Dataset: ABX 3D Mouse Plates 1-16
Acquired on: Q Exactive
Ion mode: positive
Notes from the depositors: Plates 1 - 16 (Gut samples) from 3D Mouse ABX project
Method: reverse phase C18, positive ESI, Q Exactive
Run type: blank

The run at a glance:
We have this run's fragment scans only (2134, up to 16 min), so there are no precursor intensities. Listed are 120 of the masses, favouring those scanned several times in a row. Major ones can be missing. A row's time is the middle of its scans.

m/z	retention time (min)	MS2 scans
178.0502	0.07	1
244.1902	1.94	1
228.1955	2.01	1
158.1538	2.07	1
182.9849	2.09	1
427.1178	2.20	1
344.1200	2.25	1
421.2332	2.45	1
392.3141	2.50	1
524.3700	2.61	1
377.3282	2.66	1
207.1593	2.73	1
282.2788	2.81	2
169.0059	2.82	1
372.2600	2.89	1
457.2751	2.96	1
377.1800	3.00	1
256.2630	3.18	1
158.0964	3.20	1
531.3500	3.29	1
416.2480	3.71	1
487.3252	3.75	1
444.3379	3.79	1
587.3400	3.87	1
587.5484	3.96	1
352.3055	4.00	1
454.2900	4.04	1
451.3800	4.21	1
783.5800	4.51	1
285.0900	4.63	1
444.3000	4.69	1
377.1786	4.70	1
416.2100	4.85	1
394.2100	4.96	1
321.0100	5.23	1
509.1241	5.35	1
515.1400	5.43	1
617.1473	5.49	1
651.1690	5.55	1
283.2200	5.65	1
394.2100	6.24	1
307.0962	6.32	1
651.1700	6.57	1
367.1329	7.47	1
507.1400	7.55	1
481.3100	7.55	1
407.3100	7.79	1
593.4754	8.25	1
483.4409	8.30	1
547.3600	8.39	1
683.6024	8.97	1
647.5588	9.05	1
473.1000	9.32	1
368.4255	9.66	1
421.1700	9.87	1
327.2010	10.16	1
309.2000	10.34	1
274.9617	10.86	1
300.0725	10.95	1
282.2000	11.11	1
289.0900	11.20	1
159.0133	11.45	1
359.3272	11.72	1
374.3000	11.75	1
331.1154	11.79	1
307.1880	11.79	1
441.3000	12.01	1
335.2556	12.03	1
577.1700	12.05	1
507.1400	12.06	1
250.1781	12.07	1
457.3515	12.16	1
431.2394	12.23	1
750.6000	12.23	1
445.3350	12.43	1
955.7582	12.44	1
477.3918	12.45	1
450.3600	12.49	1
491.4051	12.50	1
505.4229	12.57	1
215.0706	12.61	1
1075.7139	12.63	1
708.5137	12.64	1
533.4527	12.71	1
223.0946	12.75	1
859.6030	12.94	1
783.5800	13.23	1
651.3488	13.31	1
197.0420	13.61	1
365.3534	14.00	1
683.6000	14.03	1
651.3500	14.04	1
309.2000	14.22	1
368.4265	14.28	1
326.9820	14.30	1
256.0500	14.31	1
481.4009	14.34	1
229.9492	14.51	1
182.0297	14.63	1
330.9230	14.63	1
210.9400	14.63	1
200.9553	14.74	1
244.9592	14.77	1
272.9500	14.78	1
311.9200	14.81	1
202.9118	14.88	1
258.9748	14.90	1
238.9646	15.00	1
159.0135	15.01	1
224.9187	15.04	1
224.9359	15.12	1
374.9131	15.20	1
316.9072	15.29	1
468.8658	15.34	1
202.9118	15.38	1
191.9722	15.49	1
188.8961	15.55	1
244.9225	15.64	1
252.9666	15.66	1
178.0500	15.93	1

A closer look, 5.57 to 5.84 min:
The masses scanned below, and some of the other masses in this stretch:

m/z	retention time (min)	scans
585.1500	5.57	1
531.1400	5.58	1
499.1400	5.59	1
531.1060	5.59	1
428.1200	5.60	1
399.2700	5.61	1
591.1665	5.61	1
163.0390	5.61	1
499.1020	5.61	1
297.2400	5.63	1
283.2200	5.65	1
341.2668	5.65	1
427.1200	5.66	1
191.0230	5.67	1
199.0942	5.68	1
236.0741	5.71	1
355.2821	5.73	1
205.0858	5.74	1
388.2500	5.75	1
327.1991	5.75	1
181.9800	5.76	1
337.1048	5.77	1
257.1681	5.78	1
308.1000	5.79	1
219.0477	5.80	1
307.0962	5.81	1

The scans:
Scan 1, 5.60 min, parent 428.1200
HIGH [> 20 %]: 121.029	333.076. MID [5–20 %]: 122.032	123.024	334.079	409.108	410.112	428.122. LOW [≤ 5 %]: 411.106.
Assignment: Formula candidates: C17H23N3O8P+ 0.16. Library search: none.

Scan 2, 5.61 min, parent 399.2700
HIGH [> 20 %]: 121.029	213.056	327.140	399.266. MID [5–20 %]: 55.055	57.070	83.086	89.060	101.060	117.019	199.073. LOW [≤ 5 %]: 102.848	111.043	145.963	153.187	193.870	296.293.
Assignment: Fragments with one fitting formula: 101.060 C5H9O2+, 89.060 C4H9O2+, 83.086 C6H11+, 57.070 C4H9+, 55.055 C4H7+. Often a marker: 89.060 (polyethylene glycol unit); isomers are possible. Formula: undetermined. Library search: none.

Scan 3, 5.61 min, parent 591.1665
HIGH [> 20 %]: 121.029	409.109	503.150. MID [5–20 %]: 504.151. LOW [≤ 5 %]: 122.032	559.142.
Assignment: Formula candidates: C23H31N2O16+ 0.11. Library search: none.

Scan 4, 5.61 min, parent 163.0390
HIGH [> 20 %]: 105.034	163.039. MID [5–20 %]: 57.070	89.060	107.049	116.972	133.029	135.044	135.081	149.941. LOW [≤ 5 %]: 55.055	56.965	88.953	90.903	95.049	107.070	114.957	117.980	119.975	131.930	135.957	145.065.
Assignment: The ion is C9H7O3+. Confidence 1.00.
Peak assignments:
  163.039 = C9H7O3+ precursor
  135.044 = C8H7O2+
  133.029 = C8H5O2+
  107.049 = C7H7O+
  105.034 = C7H5O+

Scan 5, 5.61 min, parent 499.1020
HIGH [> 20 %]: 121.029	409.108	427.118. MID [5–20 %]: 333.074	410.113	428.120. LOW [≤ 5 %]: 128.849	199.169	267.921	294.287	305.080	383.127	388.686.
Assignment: C28H19O9+; most likely C28H18O9 as [M+H]+. No structure assigned. Confidence 0.73.
Peak assignments:
  427.118 = C26H19O6+
  409.108 = C26H17O5+

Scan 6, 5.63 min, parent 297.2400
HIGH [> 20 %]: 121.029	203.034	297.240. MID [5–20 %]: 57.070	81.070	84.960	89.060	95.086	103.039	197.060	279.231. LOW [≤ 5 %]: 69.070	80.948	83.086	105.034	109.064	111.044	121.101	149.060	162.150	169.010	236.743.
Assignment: Fragments with one fitting formula: 95.086 C7H11+, 89.060 C4H9O2+, 81.070 C6H9+, 57.070 C4H9+. Formula: undetermined. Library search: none.

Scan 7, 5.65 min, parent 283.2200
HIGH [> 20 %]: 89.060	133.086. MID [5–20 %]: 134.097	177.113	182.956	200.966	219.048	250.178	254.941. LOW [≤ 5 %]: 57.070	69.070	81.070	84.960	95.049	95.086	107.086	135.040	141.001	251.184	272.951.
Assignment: Formula: undetermined. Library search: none.

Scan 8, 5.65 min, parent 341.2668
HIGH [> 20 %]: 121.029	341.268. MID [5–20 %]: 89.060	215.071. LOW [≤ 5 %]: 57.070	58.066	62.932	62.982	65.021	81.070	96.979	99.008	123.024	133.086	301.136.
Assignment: Fragments with one fitting formula: 99.008 C4H3O3+, 89.060 C4H9O2+, 81.070 C6H9+, 58.066 C3H8N+, 57.070 C4H9+. Often a marker: 89.060 (polyethylene glycol unit); isomers are possible. Formula: undetermined. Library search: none.

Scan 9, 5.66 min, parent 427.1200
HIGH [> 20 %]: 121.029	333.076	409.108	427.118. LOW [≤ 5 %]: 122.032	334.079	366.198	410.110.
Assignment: Best ion formula, uncertain: C26H19O6+. Confidence 0.56.
Peak assignments:
  427.118 = C26H19O6+ precursor
  409.108 = C26H17O5+
  333.076 = C20H13O5+

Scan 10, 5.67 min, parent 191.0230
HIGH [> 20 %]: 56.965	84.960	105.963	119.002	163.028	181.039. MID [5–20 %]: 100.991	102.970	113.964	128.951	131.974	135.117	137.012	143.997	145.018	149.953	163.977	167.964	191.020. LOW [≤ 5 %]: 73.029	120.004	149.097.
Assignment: Probably not a sample metabolite as such: calcium adduct ion, CaC5H11O5+. Confidence 0.67.

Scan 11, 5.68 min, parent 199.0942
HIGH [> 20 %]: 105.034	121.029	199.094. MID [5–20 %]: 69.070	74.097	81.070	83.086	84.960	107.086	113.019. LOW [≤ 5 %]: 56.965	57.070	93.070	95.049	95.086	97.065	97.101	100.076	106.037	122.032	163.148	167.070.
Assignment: Fragments with one fitting formula: 83.086 C6H11+, 69.070 C5H9+. Formula: undetermined. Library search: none.

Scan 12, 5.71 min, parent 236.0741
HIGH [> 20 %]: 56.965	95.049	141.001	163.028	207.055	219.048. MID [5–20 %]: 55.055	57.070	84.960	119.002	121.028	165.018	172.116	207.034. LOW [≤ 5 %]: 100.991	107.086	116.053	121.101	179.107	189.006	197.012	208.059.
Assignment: [M+NH4]+ of C12H10O2S; a weak lead is Diphenylsulfone, O=S(=O)(c1ccccc1)c1ccccc1 or something close to it. Confidence 0.68.
Ranked candidates for C12H10O2S [M+NH4]+:
  Diphenylsulfone, O=S(=O)(c1ccccc1)c1ccccc1 15%
  not listed 85%
Peak assignments:
  219.048 = C12H11O2S+
  141.001 = C6H5O2S+
  121.101 = C9H13+
  107.086 = C8H11+
  95.049 = C6H7O+
  57.070 = C4H9+
  55.055 = C4H7+

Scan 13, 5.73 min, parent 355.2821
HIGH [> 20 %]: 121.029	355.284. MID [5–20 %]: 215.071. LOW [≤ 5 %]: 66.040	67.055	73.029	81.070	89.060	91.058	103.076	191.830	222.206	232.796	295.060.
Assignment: Fragments with one fitting formula: 89.060 C4H9O2+, 81.070 C6H9+, 73.029 C3H5O2+, 67.055 C5H7+. Formula: undetermined. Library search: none.

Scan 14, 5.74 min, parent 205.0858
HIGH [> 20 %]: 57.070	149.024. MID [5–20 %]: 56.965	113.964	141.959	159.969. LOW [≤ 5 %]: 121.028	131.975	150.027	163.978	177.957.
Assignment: C12H13O3+; most likely C12H12O3 as [M+H]+. No structure assigned. Confidence 0.86. Likely class: Benzene and substituted derivatives.
Peak assignments:
  149.024 = C8H5O3+
  57.070 = C4H9+

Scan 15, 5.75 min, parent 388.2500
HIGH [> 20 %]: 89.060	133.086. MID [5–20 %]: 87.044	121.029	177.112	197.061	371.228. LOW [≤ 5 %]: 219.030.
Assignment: Fragments with one fitting formula: 89.060 C4H9O2+, 87.044 C4H7O2+. Often a marker: 89.060 (polyethylene glycol unit); isomers are possible. Formula candidates: C20H38NO4S+ 0.13. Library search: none.

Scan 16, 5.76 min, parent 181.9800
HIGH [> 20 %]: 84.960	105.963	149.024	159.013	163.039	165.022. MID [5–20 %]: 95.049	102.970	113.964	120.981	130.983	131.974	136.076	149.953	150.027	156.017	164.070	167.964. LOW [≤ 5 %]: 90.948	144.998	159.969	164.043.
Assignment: Probably not a sample metabolite as such: calcium adduct ion, CaC2H8NO4S+. Confidence 0.70.

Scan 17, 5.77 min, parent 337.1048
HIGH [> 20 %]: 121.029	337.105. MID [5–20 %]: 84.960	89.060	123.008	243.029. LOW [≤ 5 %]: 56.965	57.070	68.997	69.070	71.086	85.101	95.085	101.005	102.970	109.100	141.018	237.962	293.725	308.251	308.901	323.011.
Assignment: C18H18NaO5+; most likely C18H18O5 as [M+Na]+. No structure assigned. Confidence 0.83.
Peak assignments:
  337.105 = C18H18NaO5+ precursor
  243.029 = C13H7O5+
  141.018 = C6H5O4+
  109.100 = C8H13+
  95.085 = C7H11+
  85.101 = C6H13+
  71.086 = C5H11+
  69.070 = C5H9+
  68.997 = C3HO2+
  57.070 = C4H9+

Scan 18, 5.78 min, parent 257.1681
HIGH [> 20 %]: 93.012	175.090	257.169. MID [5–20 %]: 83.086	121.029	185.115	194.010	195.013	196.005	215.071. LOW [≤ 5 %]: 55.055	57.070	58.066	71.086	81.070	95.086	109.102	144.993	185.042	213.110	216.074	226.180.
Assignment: Best ion formula, uncertain: C13H25N2OS+.

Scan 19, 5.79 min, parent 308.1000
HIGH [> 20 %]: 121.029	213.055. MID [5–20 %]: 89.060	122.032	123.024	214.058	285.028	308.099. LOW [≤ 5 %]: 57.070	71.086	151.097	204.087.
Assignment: C19H15O4+; most likely C19H14O4 as [M+H]+. No structure assigned. What was isolated is the M+1 isotope of that ion. Confidence 0.91.

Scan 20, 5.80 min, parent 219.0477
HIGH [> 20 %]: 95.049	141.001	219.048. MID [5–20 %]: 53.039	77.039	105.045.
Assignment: [M+H]+ of C12H10O2S, probably Diphenylsulfone, O=S(=O)(c1ccccc1)c1ccccc1. Confidence 0.90.
Ranked candidates for C12H10O2S [M+H]+:
  Diphenylsulfone, O=S(=O)(c1ccccc1)c1ccccc1 90%
  not listed 10%
Peak assignments:
  219.048 = C12H11O2S+ precursor
  141.001 = C6H5O2S+
  95.049 = C6H7O+
  77.039 = C6H5+ phenyl
  53.039 = C4H5+

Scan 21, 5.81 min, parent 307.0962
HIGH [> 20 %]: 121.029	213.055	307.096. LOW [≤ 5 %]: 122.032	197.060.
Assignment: C19H15O4+; most likely C19H14O4 as [M+H]+. No structure assigned. Confidence 0.99.
Ranked candidates for C19H14O4 [M+H]+:
  O=C(c1ccc(O)cc1)c1ccc(O)cc1-c1ccc(O)cc1 11%
  [4-(4-hydroxyphenoxy)phenyl]-(4-hydroxyphenyl)methanone, O=C(c1ccc(O)cc1)c1ccc(Oc2ccc(O)cc2)cc1 4%
  O=C(c1ccc(O)cc1)c1ccc(O)c(-c2ccc(O)cc2)c1 3%
  not listed 82%
Peak assignments:
  307.096 = C19H15O4+ precursor
  213.055 = C13H9O3+

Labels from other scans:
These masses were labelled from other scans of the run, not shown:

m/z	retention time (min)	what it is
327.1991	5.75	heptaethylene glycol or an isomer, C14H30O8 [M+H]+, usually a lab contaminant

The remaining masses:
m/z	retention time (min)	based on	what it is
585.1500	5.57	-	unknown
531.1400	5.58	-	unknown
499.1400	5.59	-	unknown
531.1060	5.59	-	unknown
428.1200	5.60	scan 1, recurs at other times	unknown (perhaps background, or a peak's tail)
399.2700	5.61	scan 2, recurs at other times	unknown (perhaps background, or a peak's tail)
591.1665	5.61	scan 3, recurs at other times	unknown (perhaps background, or a peak's tail)
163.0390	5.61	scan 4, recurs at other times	C9H7O3+ (perhaps background, or a peak's tail)
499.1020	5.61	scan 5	probably C28H18O9 [M+H]+
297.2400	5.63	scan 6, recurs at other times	unknown (perhaps background, or a peak's tail)
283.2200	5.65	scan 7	unknown
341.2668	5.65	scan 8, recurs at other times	unknown (perhaps background, or a peak's tail)
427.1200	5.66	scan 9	tentatively C26H19O6+
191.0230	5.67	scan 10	probably a calcium adduct ion
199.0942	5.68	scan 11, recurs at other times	unknown (perhaps background, or a peak's tail)
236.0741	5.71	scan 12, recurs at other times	tentatively Diphenylsulfone or an isomer, C12H10O2S [M+NH4]+, usually a lab contaminant (perhaps background, or a peak's tail)
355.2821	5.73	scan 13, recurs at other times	unknown (perhaps background, or a peak's tail)
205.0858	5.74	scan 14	probably C12H12O3 [M+H]+
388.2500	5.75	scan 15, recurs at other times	unknown (perhaps background, or a peak's tail)
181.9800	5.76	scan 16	probably a calcium adduct ion
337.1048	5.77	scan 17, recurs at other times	probably C18H18O5 [M+Na]+ (perhaps background, or a peak's tail)
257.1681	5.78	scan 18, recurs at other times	tentatively C13H25N2OS+ (perhaps background, or a peak's tail)
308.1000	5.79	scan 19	perhaps an isotope peak of C19H15O4+
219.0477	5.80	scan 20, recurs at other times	likely Diphenylsulfone, C12H10O2S [M+H]+, usually a lab contaminant (perhaps background, or a peak's tail)
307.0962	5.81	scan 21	probably C19H14O4 [M+H]+